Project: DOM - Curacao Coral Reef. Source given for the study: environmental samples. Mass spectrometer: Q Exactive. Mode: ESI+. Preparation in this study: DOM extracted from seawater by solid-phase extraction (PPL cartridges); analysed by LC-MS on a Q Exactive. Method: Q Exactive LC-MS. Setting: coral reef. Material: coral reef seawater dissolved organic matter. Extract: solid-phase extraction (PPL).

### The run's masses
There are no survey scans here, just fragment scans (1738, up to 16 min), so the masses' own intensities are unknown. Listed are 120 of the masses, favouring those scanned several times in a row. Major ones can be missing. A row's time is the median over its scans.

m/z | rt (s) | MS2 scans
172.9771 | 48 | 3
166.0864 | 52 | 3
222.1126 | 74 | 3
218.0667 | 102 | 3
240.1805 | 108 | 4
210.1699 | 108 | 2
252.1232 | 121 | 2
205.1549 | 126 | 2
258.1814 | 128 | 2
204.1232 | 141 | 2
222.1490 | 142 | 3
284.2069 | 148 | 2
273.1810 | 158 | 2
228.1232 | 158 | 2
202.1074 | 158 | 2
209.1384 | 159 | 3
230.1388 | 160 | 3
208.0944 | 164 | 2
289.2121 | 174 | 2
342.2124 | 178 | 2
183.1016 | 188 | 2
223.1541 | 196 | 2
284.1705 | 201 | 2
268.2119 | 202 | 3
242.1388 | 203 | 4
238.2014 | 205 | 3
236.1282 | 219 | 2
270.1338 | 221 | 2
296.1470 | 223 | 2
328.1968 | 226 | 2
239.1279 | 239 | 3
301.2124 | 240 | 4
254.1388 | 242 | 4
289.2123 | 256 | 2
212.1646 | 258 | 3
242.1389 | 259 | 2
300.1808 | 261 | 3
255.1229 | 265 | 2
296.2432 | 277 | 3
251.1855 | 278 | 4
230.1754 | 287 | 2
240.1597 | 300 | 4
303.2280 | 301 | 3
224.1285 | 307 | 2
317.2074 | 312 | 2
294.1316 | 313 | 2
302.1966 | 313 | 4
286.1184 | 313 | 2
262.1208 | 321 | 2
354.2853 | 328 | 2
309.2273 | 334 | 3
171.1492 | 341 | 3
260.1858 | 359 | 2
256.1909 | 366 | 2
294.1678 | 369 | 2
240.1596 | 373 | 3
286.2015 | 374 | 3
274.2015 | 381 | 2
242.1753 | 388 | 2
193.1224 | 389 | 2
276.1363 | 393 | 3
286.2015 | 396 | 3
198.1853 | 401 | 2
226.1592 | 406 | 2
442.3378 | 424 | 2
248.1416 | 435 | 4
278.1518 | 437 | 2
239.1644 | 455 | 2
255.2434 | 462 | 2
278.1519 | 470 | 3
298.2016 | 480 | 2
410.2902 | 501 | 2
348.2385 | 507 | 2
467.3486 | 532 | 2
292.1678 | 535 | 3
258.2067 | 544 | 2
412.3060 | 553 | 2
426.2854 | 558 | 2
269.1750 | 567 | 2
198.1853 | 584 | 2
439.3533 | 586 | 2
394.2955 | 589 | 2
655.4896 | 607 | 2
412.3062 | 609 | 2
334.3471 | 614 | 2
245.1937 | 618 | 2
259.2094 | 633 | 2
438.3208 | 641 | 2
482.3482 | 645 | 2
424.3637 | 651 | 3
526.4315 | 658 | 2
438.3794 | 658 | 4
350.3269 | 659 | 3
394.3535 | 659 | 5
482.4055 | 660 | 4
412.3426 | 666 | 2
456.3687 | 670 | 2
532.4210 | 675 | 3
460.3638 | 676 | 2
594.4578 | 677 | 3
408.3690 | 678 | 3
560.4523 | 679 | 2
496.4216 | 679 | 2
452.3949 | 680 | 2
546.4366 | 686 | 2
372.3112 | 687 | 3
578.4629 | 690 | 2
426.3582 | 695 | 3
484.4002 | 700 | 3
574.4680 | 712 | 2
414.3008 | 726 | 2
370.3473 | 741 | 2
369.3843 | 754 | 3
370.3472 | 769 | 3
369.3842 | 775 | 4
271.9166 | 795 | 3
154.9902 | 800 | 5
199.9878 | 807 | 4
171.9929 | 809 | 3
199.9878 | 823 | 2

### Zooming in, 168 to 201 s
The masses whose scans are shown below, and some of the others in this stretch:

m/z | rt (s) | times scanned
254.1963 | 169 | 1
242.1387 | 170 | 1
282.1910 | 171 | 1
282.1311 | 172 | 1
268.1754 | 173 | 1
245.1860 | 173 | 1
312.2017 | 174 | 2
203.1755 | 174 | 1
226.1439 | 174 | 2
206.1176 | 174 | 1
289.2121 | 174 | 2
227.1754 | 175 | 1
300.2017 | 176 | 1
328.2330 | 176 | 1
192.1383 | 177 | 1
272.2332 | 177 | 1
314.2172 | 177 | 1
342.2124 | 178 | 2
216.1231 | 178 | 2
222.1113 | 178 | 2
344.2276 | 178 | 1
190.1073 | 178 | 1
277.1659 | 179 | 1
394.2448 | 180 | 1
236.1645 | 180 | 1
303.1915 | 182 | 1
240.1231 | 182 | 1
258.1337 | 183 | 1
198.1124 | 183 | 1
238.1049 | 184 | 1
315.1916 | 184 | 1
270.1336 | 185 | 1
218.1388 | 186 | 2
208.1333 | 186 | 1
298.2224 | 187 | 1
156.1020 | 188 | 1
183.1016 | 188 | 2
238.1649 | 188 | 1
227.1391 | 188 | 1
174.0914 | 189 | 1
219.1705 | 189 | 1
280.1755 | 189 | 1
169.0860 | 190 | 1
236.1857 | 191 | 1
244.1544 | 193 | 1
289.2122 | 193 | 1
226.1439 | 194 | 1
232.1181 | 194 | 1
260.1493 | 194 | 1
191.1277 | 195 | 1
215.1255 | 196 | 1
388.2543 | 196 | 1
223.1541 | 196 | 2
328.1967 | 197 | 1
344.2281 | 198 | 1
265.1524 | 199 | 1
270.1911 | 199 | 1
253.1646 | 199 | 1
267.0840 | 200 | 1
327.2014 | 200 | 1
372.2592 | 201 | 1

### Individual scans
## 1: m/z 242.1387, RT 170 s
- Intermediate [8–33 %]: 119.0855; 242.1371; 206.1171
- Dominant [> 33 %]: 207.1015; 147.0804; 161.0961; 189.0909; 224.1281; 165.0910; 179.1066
Ion formula C12H20NO4+; adduct and structure open.
Assigned peaks:
119.0855 = C9H11+ (C3H9NO4 lost)
147.0804 = C10H11O+
161.0961 = C11H13O+
165.0910 = C10H13O2+ (C2H7NO2 lost)
179.1066 = C11H15O2+ (CH5NO2 lost)
189.0909 = C12H13O2+ (2 H2O + NH3 lost)
206.1171 = C12H16NO2+ (2 H2O lost)
207.1015 = C12H15O3+ (H2O + NH3 lost)
224.1281 = C12H18NO3+ (H2O lost)
242.1371 = C12H20NO4+ (precursor)

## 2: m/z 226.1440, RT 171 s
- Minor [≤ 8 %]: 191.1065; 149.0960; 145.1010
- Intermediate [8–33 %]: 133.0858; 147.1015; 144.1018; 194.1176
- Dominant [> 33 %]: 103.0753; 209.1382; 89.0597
Ion formula C12H20NO3+; adduct and structure open.
Assigned peaks:
103.0753 = C5H11O2+ (C7H9NO lost)
144.1018 = C7H14NO2+ (C5H6O lost)
145.1010 = C11H13+
147.1015 = C7H15O3+ (C5H5N lost)
149.0960 = C10H13O+ (C2H7NO2 lost)
191.1065 = C12H15O2+ (H2O + NH3 lost)
194.1176 = C11H16NO2+ (CH4O lost)

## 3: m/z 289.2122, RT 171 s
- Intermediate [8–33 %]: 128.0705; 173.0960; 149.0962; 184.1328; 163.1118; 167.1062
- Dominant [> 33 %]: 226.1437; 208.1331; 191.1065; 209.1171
Ion formula probably C14H29N2O4+.
Assigned peaks:
128.0705 = C6H10NO2+ (C8H19NO2 lost)
149.0962 = C10H13O+
163.1118 = C11H15O+
184.1328 = C10H18NO2+ (C4H11NO2 lost)
208.1331 = C12H18NO2+
226.1437 = C12H20NO3+

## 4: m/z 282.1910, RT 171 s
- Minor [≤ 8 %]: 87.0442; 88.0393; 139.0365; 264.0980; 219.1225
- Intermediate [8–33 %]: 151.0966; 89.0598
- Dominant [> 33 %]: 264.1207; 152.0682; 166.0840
Ion formula probably C12H28NO6+.
Assigned peaks:
87.0442 = C4H7O2+
89.0598 = C4H9O2+ (C8H19NO4 lost)
151.0966 = C6H15O4+ (C6H13NO2 lost)
Chance of each structure for C12H24O6 [M+NH4]+:
18-Crown-6, C1COCCOCCOCCOCCOCCO1 0.45
other 0.55

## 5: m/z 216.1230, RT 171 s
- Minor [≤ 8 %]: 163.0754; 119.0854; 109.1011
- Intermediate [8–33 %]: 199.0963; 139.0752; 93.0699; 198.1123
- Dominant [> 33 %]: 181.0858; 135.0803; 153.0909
Ion formula C10H18NO4+; adduct and structure open.
Assigned peaks:
93.0699 = C7H9+ (C3H9NO4 lost)
119.0854 = C9H11+
135.0803 = C9H11O+
139.0752 = C8H11O2+ (C2H7NO2 lost)
153.0909 = C9H13O2+ (CH5NO2 lost)
163.0754 = C10H11O2+ (2 H2O + NH3 lost)
181.0858 = C10H13O3+ (H2O + NH3 lost)
198.1123 = C10H16NO3+ (H2O lost)
199.0963 = C10H15O4+ (NH3 lost)

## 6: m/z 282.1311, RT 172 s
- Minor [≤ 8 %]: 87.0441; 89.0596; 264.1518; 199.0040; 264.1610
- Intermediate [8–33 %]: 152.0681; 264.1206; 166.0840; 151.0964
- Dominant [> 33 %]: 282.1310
Likely formula C12H21NO5 ([M+Na]+, ion C12H21NNaO5+).
Assigned peaks:
87.0441 = C4H7O2+ (C8H14NNaO3 lost)
89.0596 = C4H9O2+ (C8H12NNaO3 lost)
151.0964 = C6H15O4+ (C6H6NNaO lost)
152.0681 = C6H11NNaO2+ (C6H10O3 lost)
166.0840 = C7H13NNaO2+ (C5H8O3 lost)
264.1206 = C12H19NNaO4+ (H2O lost)
282.1310 = C12H21NNaO5+ (precursor)
Chance of each structure for C12H21NO5 [M+Na]+:
C=CCOC(=O)CCNC(=O)C(O)C(C)(C)CO (in silico) 0.08
CCOC(=O)C(C)=CNC(=O)C(O)C(C)(C)CO 0.04
C=CC(=O)OCCCNC(=O)C(O)C(C)(C)CO 0.04
C=C(CCCNC(=O)C(O)C(C)(C)CO)C(=O)O 0.04
other 0.80

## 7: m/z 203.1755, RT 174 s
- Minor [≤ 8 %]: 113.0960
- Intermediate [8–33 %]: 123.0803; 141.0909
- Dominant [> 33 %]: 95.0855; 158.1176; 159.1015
Precursor loses C2H7N to 158.1176. By mass alone: 158.1176 C8H16NO2+, 95.0855 C7H11+. No formula scored well. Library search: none.

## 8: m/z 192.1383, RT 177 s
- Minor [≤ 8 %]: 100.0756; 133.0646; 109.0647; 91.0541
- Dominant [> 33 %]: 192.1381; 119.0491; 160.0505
Ion formula C12H18NO+; adduct and structure open. Likely class: Benzene and substituted derivatives.
Assigned peaks:
100.0756 = C5H10NO+ (C7H8 lost)
119.0491 = C8H7O+ (C4H11N lost)
192.1381 = C12H18NO+ (precursor)

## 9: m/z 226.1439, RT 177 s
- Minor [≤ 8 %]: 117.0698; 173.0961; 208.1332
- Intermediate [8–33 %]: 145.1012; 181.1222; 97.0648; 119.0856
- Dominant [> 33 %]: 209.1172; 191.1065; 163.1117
Ion formula C12H20NO3+; adduct and structure open.
Assigned peaks:
97.0648 = C6H9O+ (C6H11NO2 lost)
117.0698 = C9H9+
119.0856 = C9H11+ (C3H9NO3 lost)
145.1012 = C11H13+
163.1117 = C11H15O+ (CH5NO2 lost)
173.0961 = C12H13O+ (2 H2O + NH3 lost)
181.1222 = C11H17O2+ (CH3NO lost)
191.1065 = C12H15O2+ (H2O + NH3 lost)
208.1332 = C12H18NO2+ (H2O lost)
209.1172 = C12H17O3+ (NH3 lost)

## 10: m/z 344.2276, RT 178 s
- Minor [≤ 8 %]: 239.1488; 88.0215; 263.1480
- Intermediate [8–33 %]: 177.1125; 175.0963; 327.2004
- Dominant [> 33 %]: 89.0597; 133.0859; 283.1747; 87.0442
[M+NH4]+ of C14H30O8: heptaethylene glycol, OCCOCCOCCOCCOCCOCCOCCO. Likely class: Organooxygen compounds.
Assigned peaks:
87.0442 = C4H7O2+
89.0597 = C4H9O2+
133.0859 = C6H13O3+
175.0963 = C8H15O4+
177.1125 = C8H17O4+
239.1488 = C10H23O6+ (C4H11NO2 lost)
263.1480 = C12H23O6+
283.1747 = C12H27O7+ (C2H7NO lost)
327.2004 = C14H31O8+ (NH3 lost)
Chance of each structure for C14H30O8 [M+NH4]+:
heptaethylene glycol, OCCOCCOCCOCCOCCOCCOCCO 0.92
other 0.08

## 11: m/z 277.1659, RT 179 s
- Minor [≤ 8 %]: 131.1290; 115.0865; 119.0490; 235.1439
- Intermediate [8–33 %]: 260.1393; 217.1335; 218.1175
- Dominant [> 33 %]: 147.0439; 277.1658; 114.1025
[M+H]+ of Coumaroyl agmatine (C14H20N4O2); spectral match. C(=CC(=O)NCCCCN=C(N)N)c1ccc(O)cc1. Belongs to Phenylpropanoids and polyketides > Cinnamic acids and derivatives.
Assigned peaks:
114.1025 = C5H12N3+ (C9H9NO2 lost)
115.0865 = C5H11N2O+ (C9H10N2O lost)
119.0490 = C8H7O+ (C6H14N4O lost)
131.1290 = C5H15N4+ (C9H6O2 lost)
147.0439 = C9H7O2+ coumaroyl acylium
217.1335 = C13H17N2O+ (CH4N2O lost)
218.1175 = C13H16NO2+ (CH5N3 lost)
235.1439 = C13H19N2O2+ (CH2N2 lost)
260.1393 = C14H18N3O2+ (NH3 lost)
277.1658 = C14H21N4O2+ (precursor)

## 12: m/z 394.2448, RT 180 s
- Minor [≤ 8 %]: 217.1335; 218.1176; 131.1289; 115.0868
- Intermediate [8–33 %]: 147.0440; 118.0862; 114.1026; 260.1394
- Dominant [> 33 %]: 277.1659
Ranked ion formulas (unconfirmed): C19H32N5O4+ 0.77. The first would be C19H31N5O4 as [M+H]+. Under C19H32N5O4+: peaks explained: 277.1659 C14H21N4O2+, 260.1394 C14H18N3O2+, 147.0440 C9H7O2+, 118.0862 C5H12NO2+, 114.1026 C5H12N3+. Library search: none.

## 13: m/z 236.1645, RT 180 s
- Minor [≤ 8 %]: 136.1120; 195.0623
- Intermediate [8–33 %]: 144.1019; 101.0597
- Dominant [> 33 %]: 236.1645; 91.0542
Likely formula C14H22NO2 ([M]+, ion C14H22NO2+).
Assigned peaks:
91.0542 = C7H7+ (C7H15NO2 lost)
101.0597 = C5H9O2+ (C9H13N lost)
136.1120 = C9H14N+ (C5H8O2 lost)
144.1019 = C7H14NO2+ (C7H8 lost)
236.1645 = C14H22NO2+ (precursor)
Chance of each structure for C14H22NO2 [M]+:
C[N+](C)(CCCCC(=O)O)Cc1ccccc1 (in silico) 0.17
other 0.83

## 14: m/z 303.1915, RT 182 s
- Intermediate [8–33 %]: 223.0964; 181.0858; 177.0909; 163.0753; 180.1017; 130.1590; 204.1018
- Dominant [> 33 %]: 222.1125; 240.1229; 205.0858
By mass alone: 130.1590 C8H20N+. Ranked ion formulas (unconfirmed): C14H27N2O5+ 0.33. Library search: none.

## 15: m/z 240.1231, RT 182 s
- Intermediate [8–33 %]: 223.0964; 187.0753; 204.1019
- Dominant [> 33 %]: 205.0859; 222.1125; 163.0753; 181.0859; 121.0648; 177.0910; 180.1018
Ion formula C12H18NO4+; adduct and structure open.
Assigned peaks:
121.0648 = C8H9O+ (C4H9NO3 lost)
163.0753 = C10H11O2+ (C2H7NO2 lost)
177.0910 = C11H13O2+ (CH5NO2 lost)
180.1018 = C10H14NO2+ (C2H4O2 lost)
181.0859 = C10H13O3+ (C2H5NO lost)
187.0753 = C12H11O2+ (2 H2O + NH3 lost)
204.1019 = C12H14NO2+ (2 H2O lost)
205.0859 = C12H13O3+ (H2O + NH3 lost)
222.1125 = C12H16NO3+ (H2O lost)
223.0964 = C12H15O4+ (NH3 lost)

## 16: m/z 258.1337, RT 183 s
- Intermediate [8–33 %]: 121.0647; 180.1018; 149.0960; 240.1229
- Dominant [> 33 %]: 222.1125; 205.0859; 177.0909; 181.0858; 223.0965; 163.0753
Ion formula C12H20NO5+; adduct and structure open.
Assigned peaks:
121.0647 = C8H9O+ (C4H11NO4 lost)
149.0960 = C10H13O+ (C2H7NO4 lost)
163.0753 = C10H11O2+
177.0909 = C11H13O2+
180.1018 = C10H14NO2+ (C2H6O3 lost)
181.0858 = C10H13O3+ (C2H7NO2 lost)
205.0859 = C12H13O3+ (2 H2O + NH3 lost)
222.1125 = C12H16NO3+ (2 H2O lost)
223.0965 = C12H15O4+ (H2O + NH3 lost)
240.1229 = C12H18NO4+ (H2O lost)

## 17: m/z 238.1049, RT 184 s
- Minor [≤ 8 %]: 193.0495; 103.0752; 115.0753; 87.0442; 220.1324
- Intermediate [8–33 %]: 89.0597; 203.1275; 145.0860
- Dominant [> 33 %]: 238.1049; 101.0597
Ion formula C10H17NNaO4+; adduct and structure open. This ion alone may not settle the call.
Assigned peaks:
87.0442 = C4H7O2+ (C6H10NNaO2 lost)
89.0597 = C4H9O2+ (C6H8NNaO2 lost)
101.0597 = C5H9O2+ (C5H8NNaO2 lost)
103.0752 = C5H11O2+ (C5H6NNaO2 lost)
115.0753 = C6H11O2+ (C4H6NNaO2 lost)
145.0860 = C7H13O3+ (C3H4NNaO lost)
238.1049 = C10H17NNaO4+ (precursor)

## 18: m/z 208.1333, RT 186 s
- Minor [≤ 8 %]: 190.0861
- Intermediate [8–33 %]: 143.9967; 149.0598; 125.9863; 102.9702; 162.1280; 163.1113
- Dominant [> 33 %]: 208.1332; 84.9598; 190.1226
Ion formula C12H18NO2+; adduct and structure open. A better scan would help confirm this.

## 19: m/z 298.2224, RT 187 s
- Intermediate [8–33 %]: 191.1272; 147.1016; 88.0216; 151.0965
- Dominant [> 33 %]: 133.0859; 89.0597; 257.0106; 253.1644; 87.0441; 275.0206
Likely formula C13H28O6 ([M+NH4]+, ion C13H32NO6+). Likely class: Organooxygen compounds.
Assigned peaks:
87.0441 = C4H7O2+
89.0597 = C4H9O2+
133.0859 = C6H13O3+
147.1016 = C7H15O3+
151.0965 = C6H15O4+ (C7H17NO2 lost)
253.1644 = C11H25O6+ (C2H7N lost)

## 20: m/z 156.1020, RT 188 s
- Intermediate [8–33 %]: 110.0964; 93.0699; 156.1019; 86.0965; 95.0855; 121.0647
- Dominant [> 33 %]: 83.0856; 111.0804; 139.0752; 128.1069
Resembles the [M+H-H2O]+ spectrum of Norepinephrine (NCC(O)c1ccc(O)c(O)c1, m/z 152.0706); the precursor differs by +H4. Ion formula C8H14NO2+. The formula is firmer than the structure.
Assigned peaks:
83.0856 = C6H11+ (C2H3NO2 lost)
93.0699 = C7H9+ (CH5NO2 lost)
95.0855 = C7H11+ (CH3NO2 lost)
110.0964 = C7H12N+ (CH2O2 lost)
111.0804 = C7H11O+ (CH3NO lost)
128.1069 = C7H14NO+ (CO lost)
139.0752 = C8H11O2+ (NH3 lost)
156.1019 = C8H14NO2+ (precursor)

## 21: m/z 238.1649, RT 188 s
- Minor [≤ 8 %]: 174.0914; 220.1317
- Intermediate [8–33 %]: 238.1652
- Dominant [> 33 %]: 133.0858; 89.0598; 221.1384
Ion formula C10H24NO5+; adduct and structure open. Likely class: Organooxygen compounds.
Assigned peaks:
89.0598 = C4H9O2+ (C6H15NO3 lost)
133.0858 = C6H13O3+ (C4H11NO2 lost)
221.1384 = C10H21O5+ (NH3 lost)
238.1652 = C10H24NO5+ (precursor)

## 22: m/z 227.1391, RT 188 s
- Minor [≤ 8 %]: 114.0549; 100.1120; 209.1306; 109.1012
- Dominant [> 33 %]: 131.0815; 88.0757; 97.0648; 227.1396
Likely formula C11H18N2O3 ([M+H]+, ion C11H19N2O3+).
Assigned peaks:
88.0757 = C4H10NO+ (C7H9NO2 lost)
97.0648 = C6H9O+ (C5H10N2O2 lost)
114.0549 = C5H8NO2+ (C6H11NO lost)
131.0815 = C5H11N2O2+ (C6H8O lost)
227.1396 = C11H19N2O3+ (precursor)

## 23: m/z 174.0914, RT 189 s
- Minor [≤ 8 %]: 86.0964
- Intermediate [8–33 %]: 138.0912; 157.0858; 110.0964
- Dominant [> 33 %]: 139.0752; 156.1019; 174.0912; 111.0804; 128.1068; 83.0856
By mass alone: 110.0964 C7H12N+. No formula scored well. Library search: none.

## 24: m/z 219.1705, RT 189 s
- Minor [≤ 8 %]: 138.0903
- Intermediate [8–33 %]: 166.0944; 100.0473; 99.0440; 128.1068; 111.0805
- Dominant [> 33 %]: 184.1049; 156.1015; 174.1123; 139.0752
Likely formula C10H19NO3 ([M+NH4]+, ion C10H23N2O3+).
Assigned peaks:
99.0440 = C5H7O2+
111.0805 = C7H11O+
128.1068 = C7H14NO+ (C3H9NO2 lost)
156.1015 = C8H14NO2+
174.1123 = C8H16NO3+ (C2H7N lost)

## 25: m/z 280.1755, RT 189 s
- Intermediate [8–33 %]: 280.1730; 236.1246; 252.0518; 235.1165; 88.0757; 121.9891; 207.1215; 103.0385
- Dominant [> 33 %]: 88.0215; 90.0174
Ion formula probably C12H26NO6+. This ion alone may not settle the call.

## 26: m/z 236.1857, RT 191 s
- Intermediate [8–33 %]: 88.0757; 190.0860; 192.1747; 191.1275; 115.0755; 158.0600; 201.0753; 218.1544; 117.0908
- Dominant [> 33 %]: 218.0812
Ion formula probably C11H26NO4+. A better scan would help confirm this.

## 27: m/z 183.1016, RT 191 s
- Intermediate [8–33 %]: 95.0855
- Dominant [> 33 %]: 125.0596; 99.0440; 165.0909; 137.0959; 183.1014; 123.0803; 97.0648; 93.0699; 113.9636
Ion formula C10H15O3+; adduct and structure open.
Assigned peaks:
93.0699 = C7H9+ (C3H6O3 lost)
95.0855 = C7H11+ (C3H4O3 lost)
97.0648 = C6H9O+ (C4H6O2 lost)
99.0440 = C5H7O2+ (C5H8O lost)
123.0803 = C8H11O+ (C2H4O2 lost)
125.0596 = C7H9O2+ (C3H6O lost)
137.0959 = C9H13O+ (CH2O2 lost)
165.0909 = C10H13O2+ (H2O lost)
183.1014 = C10H15O3+ (precursor)

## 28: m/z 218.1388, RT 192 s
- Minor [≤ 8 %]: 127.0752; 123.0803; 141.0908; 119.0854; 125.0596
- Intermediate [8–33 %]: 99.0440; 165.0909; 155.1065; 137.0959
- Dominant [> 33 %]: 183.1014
Likely formula C10H16O4 ([M+NH4]+, ion C10H20NO4+).
Assigned peaks:
99.0440 = C5H7O2+ (C5H13NO2 lost)
123.0803 = C8H11O+
127.0752 = C7H11O2+ (C3H9NO2 lost)
137.0959 = C9H13O+
141.0908 = C8H13O2+ (C2H7NO2 lost)
155.1065 = C9H15O2+ (CH5NO2 lost)
165.0909 = C10H13O2+ (2 H2O + NH3 lost)
183.1014 = C10H15O3+ (H2O + NH3 lost)
Chance of each structure for C10H16O4 [M+NH4]+:
6,9-dioxo-decanoic acid, CC(=O)CCC(=O)CCCCC(=O)O 0.18
other 0.82

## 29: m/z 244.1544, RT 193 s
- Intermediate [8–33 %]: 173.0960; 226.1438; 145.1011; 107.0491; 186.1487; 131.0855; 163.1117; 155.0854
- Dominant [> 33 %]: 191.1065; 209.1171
Level 3: related to the [M+H]+ ion of a known compound, NC(CCCCCC(=O)O)CCCCC(=O)O, with -H2 (-2.0157 Da). Ion C12H22NO4+, neutral C12H21NO4. Treat the relationship as a lead only.
Assigned peaks:
107.0491 = C7H7O+
131.0855 = C10H11+
145.1011 = C11H13+
155.0854 = C12H11+
163.1117 = C11H15O+
173.0960 = C12H13O+
191.1065 = C12H15O2+ (2 H2O + NH3 lost)
209.1171 = C12H17O3+ (H2O + NH3 lost)

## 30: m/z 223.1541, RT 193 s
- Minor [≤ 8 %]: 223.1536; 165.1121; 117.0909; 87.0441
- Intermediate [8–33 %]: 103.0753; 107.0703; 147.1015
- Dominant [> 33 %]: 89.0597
Ion formula C10H23O5+; adduct and structure open. Likely class: Organooxygen compounds.
Assigned peaks:
87.0441 = C4H7O2+
89.0597 = C4H9O2+ (C6H14O3 lost)
103.0753 = C5H11O2+ (C5H12O3 lost)
107.0703 = C4H11O3+ (C6H12O2 lost)
117.0909 = C6H13O2+ (C4H10O3 lost)
147.1015 = C7H15O3+ (C3H8O2 lost)
165.1121 = C7H17O4+ (C3H6O lost)
223.1536 = C10H23O5+ (precursor)

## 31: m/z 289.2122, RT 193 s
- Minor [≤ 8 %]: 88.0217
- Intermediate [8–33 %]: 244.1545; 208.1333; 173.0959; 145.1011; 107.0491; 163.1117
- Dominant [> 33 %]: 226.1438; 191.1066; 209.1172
Ion formula probably C14H29N2O4+.
Assigned peaks:
107.0491 = C7H7O+
145.1011 = C11H13+
163.1117 = C11H15O+
208.1333 = C12H18NO2+
226.1438 = C12H20NO3+
244.1545 = C12H22NO4+ (C2H7N lost)

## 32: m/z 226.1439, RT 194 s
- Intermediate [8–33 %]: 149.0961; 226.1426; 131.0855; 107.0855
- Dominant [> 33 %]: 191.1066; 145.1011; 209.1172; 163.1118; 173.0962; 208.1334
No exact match. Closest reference: a known compound, CCCCCCC(O)CC=CC(=O)O ([M+CH3CN+H]+ 242.1751), shifted by -16.0313 (-CH4). Ion C12H20NO3+, neutral C10H16O3. The link is tentative.
Assigned peaks:
107.0855 = C8H11+ (C4H9NO3 lost)
131.0855 = C10H11+
145.1011 = C11H13+
149.0961 = C10H13O+ (C2H7NO2 lost)
163.1118 = C11H15O+ (CH5NO2 lost)
173.0962 = C12H13O+ (2 H2O + NH3 lost)
191.1066 = C12H15O2+ (H2O + NH3 lost)
209.1172 = C12H17O3+ (NH3 lost)
226.1426 = C12H20NO3+ (precursor)

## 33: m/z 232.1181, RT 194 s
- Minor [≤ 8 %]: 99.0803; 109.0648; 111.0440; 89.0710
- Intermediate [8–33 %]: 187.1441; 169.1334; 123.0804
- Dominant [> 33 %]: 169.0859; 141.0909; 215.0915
Ion formula C10H18NO5+; adduct and structure open.
Assigned peaks:
123.0804 = C8H11O+ (C2H7NO4 lost)
141.0909 = C8H13O2+ (C2H5NO3 lost)
169.0859 = C9H13O3+ (CH5NO2 lost)
215.0915 = C10H15O5+ (NH3 lost)

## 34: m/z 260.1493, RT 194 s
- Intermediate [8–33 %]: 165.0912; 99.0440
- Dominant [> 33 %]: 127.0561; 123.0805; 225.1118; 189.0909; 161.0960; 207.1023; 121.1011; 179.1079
Ion formula C12H22NO5+; adduct and structure open.
Assigned peaks:
99.0440 = C5H7O2+ (C7H15NO3 lost)
123.0805 = C8H11O+ (C4H11NO4 lost)
161.0960 = C11H13O+
165.0912 = C10H13O2+
189.0909 = C12H13O2+
207.1023 = C12H15O3+ (2 H2O + NH3 lost)
225.1118 = C12H17O4+ (H2O + NH3 lost)

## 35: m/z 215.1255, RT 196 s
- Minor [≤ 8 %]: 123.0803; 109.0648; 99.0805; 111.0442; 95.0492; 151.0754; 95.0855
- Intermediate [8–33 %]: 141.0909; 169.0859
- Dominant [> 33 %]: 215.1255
Ion formula probably C9H20NaO4+. This ion alone may not settle the call.
Assigned peaks:
95.0492 = C6H7O+
95.0855 = C7H11+
99.0805 = C6H11O+
109.0648 = C7H9O+
123.0803 = C8H11O+
141.0909 = C8H13O2+
215.1255 = C9H20NaO4+ (precursor)

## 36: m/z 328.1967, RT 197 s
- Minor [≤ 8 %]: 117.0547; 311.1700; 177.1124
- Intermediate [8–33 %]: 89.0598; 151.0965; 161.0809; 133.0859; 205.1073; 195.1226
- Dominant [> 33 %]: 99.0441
[M+NH4]+ of C13H26O8; best candidate, uncertain: O=C(O)CCOCCOCCOCCOCCOCCO. Likely class: Carboxylic acids and derivatives.
Assigned peaks:
89.0598 = C4H9O2+
99.0441 = C5H7O2+
117.0547 = C5H9O3+
133.0859 = C6H13O3+ (C7H17NO5 lost)
151.0965 = C6H15O4+ (C7H15NO4 lost)
161.0809 = C7H13O4+
195.1226 = C8H19O5+ (C5H11NO3 lost)
311.1700 = C13H27O8+ (NH3 lost)
Chance of each structure for C13H26O8 [M+NH4]+:
O=C(O)CCOCCOCCOCCOCCOCCO 0.58
other 0.42

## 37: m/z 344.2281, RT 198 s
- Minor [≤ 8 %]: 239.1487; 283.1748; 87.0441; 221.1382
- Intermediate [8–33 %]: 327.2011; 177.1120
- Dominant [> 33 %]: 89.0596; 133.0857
[M+NH4]+ of C14H30O8: heptaethylene glycol, OCCOCCOCCOCCOCCOCCOCCO. Likely class: Organooxygen compounds.
Assigned peaks:
89.0596 = C4H9O2+
133.0857 = C6H13O3+
177.1120 = C8H17O4+
327.2011 = C14H31O8+ (NH3 lost)
Chance of each structure for C14H30O8 [M+NH4]+:
heptaethylene glycol, OCCOCCOCCOCCOCCOCCOCCO 0.96
other 0.04

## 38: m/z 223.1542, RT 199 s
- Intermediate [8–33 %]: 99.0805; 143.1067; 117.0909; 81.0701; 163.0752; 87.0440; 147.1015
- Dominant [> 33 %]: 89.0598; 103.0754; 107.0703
Ion formula C10H23O5+; adduct and structure open. Likely class: Organooxygen compounds.
Assigned peaks:
81.0701 = C6H9+
87.0440 = C4H7O2+
89.0598 = C4H9O2+ (C6H14O3 lost)
99.0805 = C6H11O+
103.0754 = C5H11O2+ (C5H12O3 lost)
107.0703 = C4H11O3+ (C6H12O2 lost)
117.0909 = C6H13O2+ (C4H10O3 lost)
143.1067 = C8H15O2+
147.1015 = C7H15O3+ (C3H8O2 lost)

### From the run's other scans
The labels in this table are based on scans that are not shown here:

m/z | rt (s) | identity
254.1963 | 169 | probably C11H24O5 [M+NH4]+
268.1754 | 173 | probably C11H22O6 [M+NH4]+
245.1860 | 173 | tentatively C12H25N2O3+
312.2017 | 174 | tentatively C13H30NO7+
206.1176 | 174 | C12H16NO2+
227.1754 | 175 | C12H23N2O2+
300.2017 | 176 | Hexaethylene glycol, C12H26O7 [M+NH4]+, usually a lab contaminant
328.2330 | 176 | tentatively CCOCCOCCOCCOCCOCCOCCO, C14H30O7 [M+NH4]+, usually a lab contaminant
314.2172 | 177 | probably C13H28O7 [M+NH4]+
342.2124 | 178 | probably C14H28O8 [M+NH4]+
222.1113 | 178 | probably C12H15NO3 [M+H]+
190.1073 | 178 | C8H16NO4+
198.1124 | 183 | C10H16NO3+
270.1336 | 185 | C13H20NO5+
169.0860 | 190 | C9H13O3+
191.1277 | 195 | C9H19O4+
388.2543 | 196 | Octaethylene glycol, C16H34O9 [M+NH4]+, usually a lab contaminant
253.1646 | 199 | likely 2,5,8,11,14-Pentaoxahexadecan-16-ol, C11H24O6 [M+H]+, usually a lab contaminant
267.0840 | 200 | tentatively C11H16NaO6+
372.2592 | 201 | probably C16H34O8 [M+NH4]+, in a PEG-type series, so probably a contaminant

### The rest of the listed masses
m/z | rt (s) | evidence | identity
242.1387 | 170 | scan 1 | C12H20NO4+
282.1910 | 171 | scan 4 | tentatively C12H28NO6+
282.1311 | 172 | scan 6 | probably C12H21NO5 [M+Na]+
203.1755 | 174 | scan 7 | no label
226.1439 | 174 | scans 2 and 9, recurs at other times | C12H20NO3+ (perhaps background, or a peak's tail)
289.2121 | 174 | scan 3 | tentatively C14H29N2O4+
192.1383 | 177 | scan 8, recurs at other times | C12H18NO+ (perhaps background, or a peak's tail)
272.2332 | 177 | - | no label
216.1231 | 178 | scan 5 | C10H18NO4+
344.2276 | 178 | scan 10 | heptaethylene glycol, C14H30O8 [M+NH4]+, usually a lab contaminant
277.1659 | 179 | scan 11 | putatively Coumaroyl agmatine, C14H20N4O2 [M+H]+
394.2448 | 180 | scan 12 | no label
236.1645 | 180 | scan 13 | probably C14H22NO2 [M]+
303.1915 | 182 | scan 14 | no label
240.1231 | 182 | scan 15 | C12H18NO4+
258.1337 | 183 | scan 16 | C12H20NO5+
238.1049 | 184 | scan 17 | probably C10H17NNaO4+
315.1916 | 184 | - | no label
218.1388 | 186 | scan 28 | probably C10H16O4 [M+NH4]+
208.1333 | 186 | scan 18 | probably C12H18NO2+
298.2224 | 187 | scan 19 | probably C13H28O6 [M+NH4]+
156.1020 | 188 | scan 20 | C8H14NO2+
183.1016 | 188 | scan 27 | C10H15O3+
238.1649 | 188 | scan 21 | C10H24NO5+
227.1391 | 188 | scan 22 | probably C11H18N2O3 [M+H]+
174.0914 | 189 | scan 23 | no label
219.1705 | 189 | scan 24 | probably C10H19NO3 [M+NH4]+
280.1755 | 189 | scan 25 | tentatively C12H26NO6+
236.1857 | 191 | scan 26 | tentatively C11H26NO4+
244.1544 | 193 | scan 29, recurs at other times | probably C12H21NO4 [M+H]+ (perhaps background, or a peak's tail)
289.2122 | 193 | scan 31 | tentatively C14H29N2O4+
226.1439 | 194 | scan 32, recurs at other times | probably C10H16O3 [M+CH3CN+H]+ (perhaps background, or a peak's tail)
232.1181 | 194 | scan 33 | C10H18NO5+
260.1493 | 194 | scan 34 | C12H22NO5+
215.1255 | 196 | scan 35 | tentatively C9H20NaO4+
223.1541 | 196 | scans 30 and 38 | C10H23O5+
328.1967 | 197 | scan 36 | tentatively O=C(O)CCOCCOCCOCCOCCOCCO, C13H26O8 [M+NH4]+, usually a lab contaminant
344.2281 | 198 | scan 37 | heptaethylene glycol, C14H30O8 [M+NH4]+, usually a lab contaminant
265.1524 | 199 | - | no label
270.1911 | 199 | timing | probably [M+NH4]+ of the molecule that gives 253.1646 (likely 2,5,8,11,14-Pentaoxahexadecan-16-ol), usually a lab contaminant
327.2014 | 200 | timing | probably [M+H]+ of the molecule that gives 344.2281 (heptaethylene glycol), usually a lab contaminant

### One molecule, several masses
- At 198 s, 2 masses probably come from one molecule, heptaethylene glycol (C14H30O8), usually a lab contaminant: 344.2281 [M+NH4]+ and 327.2014 [M+H]+.
- At 199 s, 2 masses probably come from one molecule, likely 2,5,8,11,14-Pentaoxahexadecan-16-ol (C11H24O6), usually a lab contaminant: 253.1646 [M+H]+ and 270.1911 [M+NH4]+.